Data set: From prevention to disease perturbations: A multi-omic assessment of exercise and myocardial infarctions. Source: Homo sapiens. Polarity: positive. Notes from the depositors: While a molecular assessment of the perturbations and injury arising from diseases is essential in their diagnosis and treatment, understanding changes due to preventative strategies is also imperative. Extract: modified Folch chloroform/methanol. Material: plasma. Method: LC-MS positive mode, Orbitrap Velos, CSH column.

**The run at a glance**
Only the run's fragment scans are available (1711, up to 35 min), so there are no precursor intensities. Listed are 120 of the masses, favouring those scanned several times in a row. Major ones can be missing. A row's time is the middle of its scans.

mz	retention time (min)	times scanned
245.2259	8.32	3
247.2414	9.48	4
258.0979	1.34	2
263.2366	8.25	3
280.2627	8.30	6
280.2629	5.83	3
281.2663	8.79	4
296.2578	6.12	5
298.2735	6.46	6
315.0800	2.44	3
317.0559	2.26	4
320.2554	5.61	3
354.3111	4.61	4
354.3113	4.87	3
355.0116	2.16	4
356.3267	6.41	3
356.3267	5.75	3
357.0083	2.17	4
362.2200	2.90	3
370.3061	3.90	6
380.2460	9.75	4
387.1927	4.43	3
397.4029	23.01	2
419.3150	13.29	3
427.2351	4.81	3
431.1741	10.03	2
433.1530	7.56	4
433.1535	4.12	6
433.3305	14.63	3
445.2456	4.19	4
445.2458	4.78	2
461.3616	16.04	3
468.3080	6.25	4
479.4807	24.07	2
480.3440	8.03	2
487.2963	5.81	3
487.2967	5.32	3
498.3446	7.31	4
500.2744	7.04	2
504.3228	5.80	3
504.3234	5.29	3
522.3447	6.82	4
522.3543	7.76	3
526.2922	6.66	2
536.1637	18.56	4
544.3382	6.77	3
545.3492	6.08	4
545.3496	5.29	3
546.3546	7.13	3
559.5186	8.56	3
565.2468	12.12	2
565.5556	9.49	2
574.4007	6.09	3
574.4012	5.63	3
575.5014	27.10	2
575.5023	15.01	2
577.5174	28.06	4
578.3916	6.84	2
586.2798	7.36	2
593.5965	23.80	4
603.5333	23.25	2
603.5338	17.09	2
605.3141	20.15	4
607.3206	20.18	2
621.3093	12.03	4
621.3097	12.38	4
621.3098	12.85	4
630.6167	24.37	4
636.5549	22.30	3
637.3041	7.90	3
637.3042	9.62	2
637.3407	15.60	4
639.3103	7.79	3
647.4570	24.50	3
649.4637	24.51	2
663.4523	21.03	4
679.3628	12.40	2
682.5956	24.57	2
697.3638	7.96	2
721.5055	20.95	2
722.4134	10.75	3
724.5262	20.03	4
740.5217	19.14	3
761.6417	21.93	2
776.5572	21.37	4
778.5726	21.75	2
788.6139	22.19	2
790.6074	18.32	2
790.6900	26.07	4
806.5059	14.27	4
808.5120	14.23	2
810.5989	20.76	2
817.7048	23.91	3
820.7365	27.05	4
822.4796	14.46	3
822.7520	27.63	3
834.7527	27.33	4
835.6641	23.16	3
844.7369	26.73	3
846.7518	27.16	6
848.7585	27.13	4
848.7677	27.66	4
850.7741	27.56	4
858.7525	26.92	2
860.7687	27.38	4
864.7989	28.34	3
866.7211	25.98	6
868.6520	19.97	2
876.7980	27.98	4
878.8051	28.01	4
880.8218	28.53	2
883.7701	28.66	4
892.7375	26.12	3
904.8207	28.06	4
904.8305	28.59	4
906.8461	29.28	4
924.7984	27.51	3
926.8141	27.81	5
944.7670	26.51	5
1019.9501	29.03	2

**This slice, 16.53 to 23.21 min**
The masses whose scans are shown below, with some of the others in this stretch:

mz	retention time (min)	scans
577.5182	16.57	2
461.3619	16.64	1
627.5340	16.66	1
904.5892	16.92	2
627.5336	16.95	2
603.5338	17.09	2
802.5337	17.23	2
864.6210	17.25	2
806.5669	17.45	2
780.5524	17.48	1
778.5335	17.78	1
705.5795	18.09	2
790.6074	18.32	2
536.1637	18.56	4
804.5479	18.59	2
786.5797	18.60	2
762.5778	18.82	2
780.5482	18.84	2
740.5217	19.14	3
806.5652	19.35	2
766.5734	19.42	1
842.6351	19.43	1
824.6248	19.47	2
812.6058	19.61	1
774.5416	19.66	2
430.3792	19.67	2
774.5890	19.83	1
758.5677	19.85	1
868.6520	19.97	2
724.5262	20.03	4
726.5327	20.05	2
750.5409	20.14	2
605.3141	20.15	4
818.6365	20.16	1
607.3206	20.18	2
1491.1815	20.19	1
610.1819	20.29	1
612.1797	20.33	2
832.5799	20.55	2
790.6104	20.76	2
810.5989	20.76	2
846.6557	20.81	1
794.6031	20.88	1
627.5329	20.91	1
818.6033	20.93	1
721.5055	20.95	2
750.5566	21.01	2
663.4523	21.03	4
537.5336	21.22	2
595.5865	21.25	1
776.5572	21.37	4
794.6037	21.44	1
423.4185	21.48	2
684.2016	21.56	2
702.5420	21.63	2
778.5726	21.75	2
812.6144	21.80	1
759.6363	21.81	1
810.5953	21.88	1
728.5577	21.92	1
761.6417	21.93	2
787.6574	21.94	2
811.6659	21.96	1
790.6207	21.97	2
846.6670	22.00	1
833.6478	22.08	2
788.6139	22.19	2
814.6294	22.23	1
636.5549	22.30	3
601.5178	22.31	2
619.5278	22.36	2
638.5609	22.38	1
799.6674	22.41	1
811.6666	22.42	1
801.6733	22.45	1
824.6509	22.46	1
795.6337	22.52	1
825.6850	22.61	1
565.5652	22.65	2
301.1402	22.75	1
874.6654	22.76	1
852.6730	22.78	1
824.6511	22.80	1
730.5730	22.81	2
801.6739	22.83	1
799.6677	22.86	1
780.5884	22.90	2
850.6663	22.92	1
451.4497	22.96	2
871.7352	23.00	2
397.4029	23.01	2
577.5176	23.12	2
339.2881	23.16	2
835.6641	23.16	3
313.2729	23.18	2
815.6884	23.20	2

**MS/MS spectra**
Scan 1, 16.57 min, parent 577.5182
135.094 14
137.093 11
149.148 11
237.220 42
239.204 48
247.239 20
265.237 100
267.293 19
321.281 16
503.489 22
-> Ion formula C37H69O4+; adduct and structure open. This scan alone may not settle the call.

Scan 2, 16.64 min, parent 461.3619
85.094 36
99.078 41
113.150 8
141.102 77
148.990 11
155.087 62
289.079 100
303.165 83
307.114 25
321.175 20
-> Ion formula C29H49O4+; adduct and structure open. This scan alone may not settle the call. Much of the strong signal is not assigned to this ion.

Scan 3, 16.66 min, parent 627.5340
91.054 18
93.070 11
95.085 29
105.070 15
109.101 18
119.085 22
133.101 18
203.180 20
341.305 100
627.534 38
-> Tentative composition C41H71O4+.
Fragment ions:
  m/z 91.054 C7H7+
  m/z 93.070 C7H9+
  m/z 95.085 C7H11+
  m/z 105.070 C8H9+
  m/z 109.101 C8H13+
  m/z 119.085 C9H11+
  m/z 133.101 C10H13+
  m/z 203.180 C15H23+
  m/z 341.305 C21H41O3+
  m/z 627.534 C41H71O4+ precursor

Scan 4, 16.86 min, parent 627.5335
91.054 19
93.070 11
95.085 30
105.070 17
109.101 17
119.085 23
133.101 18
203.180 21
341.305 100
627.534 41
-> Ion formula C41H71O4+; adduct and structure open. Likely class: Glycerolipids.
Fragment ions:
  m/z 91.054 C7H7+
  m/z 93.070 C7H9+
  m/z 95.085 C7H11+
  m/z 105.070 C8H9+
  m/z 109.101 C8H13+
  m/z 119.085 C9H11+
  m/z 133.101 C10H13+
  m/z 203.180 C15H23+
  m/z 341.305 C21H41O3+
  m/z 627.534 C41H71O4+ precursor

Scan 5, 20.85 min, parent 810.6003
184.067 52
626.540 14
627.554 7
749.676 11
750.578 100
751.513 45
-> Tentatively the lipid PC 38:4 (C46H84NO8P, [M+H]+).
Fragment ions:
  m/z 750.578 C44H81NO6P+ (loss of C2H4O2)

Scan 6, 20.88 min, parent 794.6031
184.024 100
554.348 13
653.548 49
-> Tentative composition C46H85NO7P+. This scan alone may not settle the call.

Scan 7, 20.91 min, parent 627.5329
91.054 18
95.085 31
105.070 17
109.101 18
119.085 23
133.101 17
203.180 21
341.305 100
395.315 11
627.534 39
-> Tentative composition C41H71O4+.
Fragment ions:
  m/z 91.054 C7H7+
  m/z 95.085 C7H11+
  m/z 105.070 C8H9+
  m/z 109.101 C8H13+
  m/z 119.085 C9H11+
  m/z 133.101 C10H13+
  m/z 203.180 C15H23+
  m/z 341.305 C21H41O3+
  m/z 395.315 C24H43O4+
  m/z 627.534 C41H71O4+ precursor

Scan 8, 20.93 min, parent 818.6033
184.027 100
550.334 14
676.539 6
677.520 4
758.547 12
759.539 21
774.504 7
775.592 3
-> Probably PC O-40:7, C48H84NO7P, as [M+H]+. This scan alone may not settle the call.
Fragment ions:
  m/z 184.027 C8H9O3P+•
  m/z 758.547 C45H77NO6P+ (loss of C3H8O)

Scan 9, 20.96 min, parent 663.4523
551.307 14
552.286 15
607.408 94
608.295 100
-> Ion formula C42H64O4P+; adduct and structure open. This scan alone may not settle the call. Much of the strong signal is not assigned to this ion.

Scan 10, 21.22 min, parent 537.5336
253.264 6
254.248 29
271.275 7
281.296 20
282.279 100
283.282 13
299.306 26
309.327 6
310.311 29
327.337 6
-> Tentatively N-[2-(hexadecanoylamino)ethyl]hexadecanamide, CCCCCCCCCCCCCCCC(=O)NCCNC(=O)CCCCCCCCCCCCCCC or a related isomer (C34H68N2O2, [M+H]+). Likely class: Fatty Acyls.
Fragment ions:
  m/z 253.264 C16H33N2+
  m/z 254.248 C16H32NO+
  m/z 271.275 C16H35N2O+
  m/z 281.296 C18H37N2+
  m/z 282.279 C18H36NO+
  m/z 299.306 C18H39N2O+
  m/z 309.327 C20H41N2+
  m/z 310.311 C20H40NO+
  m/z 327.337 C20H43N2O+

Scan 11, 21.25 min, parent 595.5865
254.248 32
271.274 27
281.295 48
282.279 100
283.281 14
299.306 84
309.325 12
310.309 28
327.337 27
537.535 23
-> Formula candidates: C36H75N4O2+ 0.21. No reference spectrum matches.

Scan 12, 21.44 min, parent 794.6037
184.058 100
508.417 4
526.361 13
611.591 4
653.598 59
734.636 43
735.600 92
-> Tentative composition C46H85NO7P+.

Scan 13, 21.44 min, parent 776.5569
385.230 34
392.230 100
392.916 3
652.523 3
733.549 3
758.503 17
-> Tentative composition C45H79NO7P+. This scan alone may not settle the call.

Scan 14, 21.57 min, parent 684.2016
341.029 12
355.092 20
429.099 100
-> Likely siloxane background ion. This scan alone may not settle the call.

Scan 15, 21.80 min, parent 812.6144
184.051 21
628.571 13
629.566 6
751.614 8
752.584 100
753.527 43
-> Ion formula C46H87NO8P+; adduct and structure open. This scan alone may not settle the call. Much of the strong signal is not assigned to this ion.

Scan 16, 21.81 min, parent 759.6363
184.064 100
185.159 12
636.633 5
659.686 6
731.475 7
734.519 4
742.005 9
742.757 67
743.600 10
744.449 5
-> Tentative composition C43H88N2O6P+.

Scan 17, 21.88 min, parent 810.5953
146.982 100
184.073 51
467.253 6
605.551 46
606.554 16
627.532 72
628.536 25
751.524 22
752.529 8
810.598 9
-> Ion formula C44H86NNaO8P+; adduct and structure open. This scan alone may not settle the call.
Fragment ions:
  m/z 146.982 C2H5NaO4P+
  m/z 467.253 C23H41NaO6P+
  m/z 605.551 C39H73O4+
  m/z 751.524 C41H77NaO8P+ (loss of C3H9N)
  m/z 810.598 C44H86NNaO8P+ precursor

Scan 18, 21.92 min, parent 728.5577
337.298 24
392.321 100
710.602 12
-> Probably PE 36:1, C41H80NO8P, as [M+H-H2O]+. This scan alone may not settle the call.

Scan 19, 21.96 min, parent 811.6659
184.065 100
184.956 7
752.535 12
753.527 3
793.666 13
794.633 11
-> Probably SM 42:3;O2, C47H91N2O6P, as [M+H]+. This scan alone may not settle the call.

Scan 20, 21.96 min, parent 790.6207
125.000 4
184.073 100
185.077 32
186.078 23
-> Probably PC 36:1, C44H86NO8P, as [M+H]+. What was isolated is the M+2 isotope of that ion.

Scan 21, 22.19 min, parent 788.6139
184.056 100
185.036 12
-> Tentative composition C44H87NO8P+. Much of the strong signal is not assigned to this ion.

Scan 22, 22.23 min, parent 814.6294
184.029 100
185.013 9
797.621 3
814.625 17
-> Ion formula C46H89NO8P+; adduct and structure open. Likely class: Glycerophospholipids. This scan alone may not settle the call.
Fragment ions:
  m/z 184.029 C8H9O3P+•
  m/z 814.625 C46H89NO8P+ precursor

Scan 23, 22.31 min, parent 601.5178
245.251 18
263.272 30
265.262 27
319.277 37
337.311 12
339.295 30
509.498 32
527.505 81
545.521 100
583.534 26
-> Tentative composition C39H69O4+. Much of the strong signal is not assigned to this ion.

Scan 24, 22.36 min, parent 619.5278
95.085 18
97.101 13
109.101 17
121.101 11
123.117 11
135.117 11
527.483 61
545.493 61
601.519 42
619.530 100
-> Likely formula C39H70O5 ([M+H]+, ion C39H71O5+).
Fragment ions:
  m/z 95.085 C7H11+
  m/z 97.101 C7H13+
  m/z 109.101 C8H13+
  m/z 121.101 C9H13+
  m/z 123.117 C9H15+
  m/z 135.117 C10H15+
  m/z 527.483 C36H63O2+ (loss of C3H8O3)
  m/z 545.493 C36H65O3+ (loss of C3H6O2)
  m/z 601.519 C39H69O4+ (loss of H2O)
  m/z 619.530 C39H71O5+ precursor

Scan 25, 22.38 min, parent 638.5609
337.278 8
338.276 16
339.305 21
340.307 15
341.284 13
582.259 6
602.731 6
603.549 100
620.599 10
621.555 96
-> Tentative composition C39H74NO5+. What was isolated is the M+2 isotope of that ion.

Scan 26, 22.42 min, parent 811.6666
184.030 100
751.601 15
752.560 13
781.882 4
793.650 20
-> Tentative composition C47H92N2O6P+. This scan alone may not settle the call.

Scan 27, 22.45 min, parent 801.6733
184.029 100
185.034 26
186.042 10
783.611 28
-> Probably SM 41:2;O2, C46H91N2O6P, as [M+H]+. What was isolated is the M+2 isotope of that ion.

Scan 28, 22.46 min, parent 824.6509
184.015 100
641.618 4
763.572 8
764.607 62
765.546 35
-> Tentative composition C48H91NO7P+. This scan alone may not settle the call.
Fragment ions:
  m/z 764.607 C46H85O6P+•

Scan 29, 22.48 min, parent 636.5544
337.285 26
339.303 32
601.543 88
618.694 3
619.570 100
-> Elutes with scan 24, and the two masses fit one molecule, C39H70O5, as [M+H]+ there and [M+NH4]+ here. That would make the ion C39H74NO5+.

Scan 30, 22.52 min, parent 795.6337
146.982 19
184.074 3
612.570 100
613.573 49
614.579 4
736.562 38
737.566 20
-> Likely formula C44H89N2O6P ([M+Na]+, ion C44H89N2NaO6P+).
Fragment ions:
  m/z 146.982 C2H5NaO4P+
  m/z 736.562 C41H80NNaO6P+ (loss of C3H9N)

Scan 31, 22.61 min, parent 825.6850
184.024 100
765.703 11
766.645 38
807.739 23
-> Tentative composition C48H94N2O6P+. This scan alone may not settle the call.

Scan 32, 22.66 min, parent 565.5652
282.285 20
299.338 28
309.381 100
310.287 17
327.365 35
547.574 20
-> Ion formula C36H73N2O2+; adduct and structure open. This scan alone may not settle the call. Much of the strong signal is not assigned to this ion.

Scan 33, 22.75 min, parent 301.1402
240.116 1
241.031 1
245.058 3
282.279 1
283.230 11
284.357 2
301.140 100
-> Tentative composition C16H22NaO4+. This scan alone may not settle the call.

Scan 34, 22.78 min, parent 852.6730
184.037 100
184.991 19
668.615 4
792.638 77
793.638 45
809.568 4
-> Tentative composition C50H93NO7P+. What was isolated is the M+2 isotope of that ion.

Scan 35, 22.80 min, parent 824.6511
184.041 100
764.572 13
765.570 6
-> Tentative composition C48H91NO7P+. This scan alone may not settle the call. Much of the strong signal is not assigned to this ion.

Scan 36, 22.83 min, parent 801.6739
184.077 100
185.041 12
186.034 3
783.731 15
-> Tentative composition C46H92N2O6P+. What was isolated is the M+2 isotope of that ion.

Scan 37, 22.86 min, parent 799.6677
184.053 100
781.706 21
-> Tentative composition C46H92N2O6P+. This scan alone may not settle the call.

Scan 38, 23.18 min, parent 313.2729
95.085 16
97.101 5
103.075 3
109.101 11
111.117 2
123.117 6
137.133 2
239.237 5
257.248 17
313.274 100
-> Ion formula C19H37O3+; adduct and structure open. Likely class: Glycerolipids.
Fragment ions:
  m/z 95.085 C7H11+
  m/z 97.101 C7H13+
  m/z 103.075 C5H11O2+
  m/z 109.101 C8H13+
  m/z 111.117 C8H15+
  m/z 123.117 C9H15+ (loss of C10H22O3)
  m/z 137.133 C10H17+ (loss of C9H20O3)
  m/z 239.237 C16H31O+ (loss of C3H6O2)
  m/z 257.248 C16H33O2+ (loss of C3H4O)
  m/z 313.274 C19H37O3+ precursor

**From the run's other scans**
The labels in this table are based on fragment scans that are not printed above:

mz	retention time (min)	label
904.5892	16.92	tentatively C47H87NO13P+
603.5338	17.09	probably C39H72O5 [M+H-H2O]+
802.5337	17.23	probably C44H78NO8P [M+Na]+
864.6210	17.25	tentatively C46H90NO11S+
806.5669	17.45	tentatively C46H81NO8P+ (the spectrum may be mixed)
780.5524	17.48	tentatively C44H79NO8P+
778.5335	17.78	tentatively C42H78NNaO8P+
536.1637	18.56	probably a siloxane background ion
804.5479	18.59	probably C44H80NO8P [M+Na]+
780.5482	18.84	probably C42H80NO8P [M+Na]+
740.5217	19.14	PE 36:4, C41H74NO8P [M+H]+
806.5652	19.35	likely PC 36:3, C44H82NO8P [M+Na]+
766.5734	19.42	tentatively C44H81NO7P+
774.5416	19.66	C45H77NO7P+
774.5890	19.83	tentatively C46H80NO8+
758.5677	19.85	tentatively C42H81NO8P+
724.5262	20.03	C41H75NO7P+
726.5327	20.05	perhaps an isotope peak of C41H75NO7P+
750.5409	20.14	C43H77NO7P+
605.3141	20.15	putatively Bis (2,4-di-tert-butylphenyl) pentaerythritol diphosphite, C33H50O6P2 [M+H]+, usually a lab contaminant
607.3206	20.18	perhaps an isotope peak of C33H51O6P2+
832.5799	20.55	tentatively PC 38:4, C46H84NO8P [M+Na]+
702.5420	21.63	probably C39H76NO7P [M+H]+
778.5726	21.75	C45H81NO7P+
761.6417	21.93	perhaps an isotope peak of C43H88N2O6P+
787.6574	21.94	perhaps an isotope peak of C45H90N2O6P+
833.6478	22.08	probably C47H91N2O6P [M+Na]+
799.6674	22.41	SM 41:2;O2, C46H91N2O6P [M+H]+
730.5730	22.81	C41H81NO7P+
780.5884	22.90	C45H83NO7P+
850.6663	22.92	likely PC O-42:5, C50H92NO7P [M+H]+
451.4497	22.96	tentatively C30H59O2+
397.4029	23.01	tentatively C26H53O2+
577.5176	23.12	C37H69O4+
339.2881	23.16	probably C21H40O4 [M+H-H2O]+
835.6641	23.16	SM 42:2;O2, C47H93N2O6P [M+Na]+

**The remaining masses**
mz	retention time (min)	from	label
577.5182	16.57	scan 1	probably C37H69O4+
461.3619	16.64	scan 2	probably C29H49O4+ (the spectrum may be mixed)
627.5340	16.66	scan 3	tentatively C41H71O4+
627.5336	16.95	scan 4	C41H71O4+
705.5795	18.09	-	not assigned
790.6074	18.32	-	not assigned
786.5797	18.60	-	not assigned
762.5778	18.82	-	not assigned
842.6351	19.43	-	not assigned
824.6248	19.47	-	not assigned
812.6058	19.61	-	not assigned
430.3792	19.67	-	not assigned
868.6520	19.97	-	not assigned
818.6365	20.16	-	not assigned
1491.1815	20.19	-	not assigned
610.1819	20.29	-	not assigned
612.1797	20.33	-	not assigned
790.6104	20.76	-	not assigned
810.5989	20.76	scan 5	tentatively PC 38:4, C46H84NO8P [M+H]+
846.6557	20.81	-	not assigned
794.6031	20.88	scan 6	tentatively C46H85NO7P+
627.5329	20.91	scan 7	tentatively C41H71O4+
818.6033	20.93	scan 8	likely PC O-40:7, C48H84NO7P [M+H]+
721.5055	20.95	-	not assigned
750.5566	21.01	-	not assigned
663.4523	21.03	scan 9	probably C42H64O4P+ (the spectrum may be mixed)
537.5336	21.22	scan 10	tentatively N-[2-(hexadecanoylamino)ethyl]hexadecanamide or an isomer, C34H68N2O2 [M+H]+, usually a lab contaminant
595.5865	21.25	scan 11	not assigned
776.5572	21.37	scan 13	tentatively C45H79NO7P+
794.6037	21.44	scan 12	tentatively C46H85NO7P+
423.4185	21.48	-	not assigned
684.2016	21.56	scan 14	probably a siloxane background ion
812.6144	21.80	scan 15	probably C46H87NO8P+ (the spectrum may be mixed)
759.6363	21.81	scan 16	tentatively C43H88N2O6P+
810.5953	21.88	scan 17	probably C44H86NNaO8P+
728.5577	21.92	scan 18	likely PE 36:1, C41H80NO8P [M+H-H2O]+
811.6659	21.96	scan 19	likely SM 42:3;O2, C47H91N2O6P [M+H]+
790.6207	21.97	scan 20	perhaps an isotope peak of C44H87NO8P+
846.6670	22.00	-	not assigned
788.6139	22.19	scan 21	tentatively C44H87NO8P+ (the spectrum may be mixed)
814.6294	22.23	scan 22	probably C46H89NO8P+
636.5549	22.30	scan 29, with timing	probably [M+NH4]+ of the molecule that gives 619.5278 (C39H70O5)
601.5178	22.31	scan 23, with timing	probably [M+H-H2O]+ of the molecule that gives 619.5278 (C39H70O5)
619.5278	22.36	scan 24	probably C39H70O5 [M+H]+
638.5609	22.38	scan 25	perhaps an isotope peak of C39H74NO5+
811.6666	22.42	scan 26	tentatively C47H92N2O6P+
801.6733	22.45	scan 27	perhaps an isotope peak of C46H92N2O6P+
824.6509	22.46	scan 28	tentatively C48H91NO7P+
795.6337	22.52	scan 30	probably C44H89N2O6P [M+Na]+
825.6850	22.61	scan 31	tentatively C48H94N2O6P+
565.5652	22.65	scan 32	probably C36H73N2O2+ (the spectrum may be mixed)
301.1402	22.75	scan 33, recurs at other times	tentatively C16H22NaO4+ (perhaps background, or a peak's tail)
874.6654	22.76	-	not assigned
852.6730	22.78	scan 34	perhaps an isotope peak of C50H93NO7P+
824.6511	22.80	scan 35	tentatively C48H91NO7P+ (the spectrum may be mixed)
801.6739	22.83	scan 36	perhaps an isotope peak of C46H92N2O6P+
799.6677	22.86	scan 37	tentatively C46H92N2O6P+
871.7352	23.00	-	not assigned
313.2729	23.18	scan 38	C19H37O3+
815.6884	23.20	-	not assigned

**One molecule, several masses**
- At 22.36 min, 3 masses probably come from one molecule, C39H70O5: 619.5278 [M+H]+, 636.5549 [M+NH4]+ and 601.5178 [M+H-H2O]+.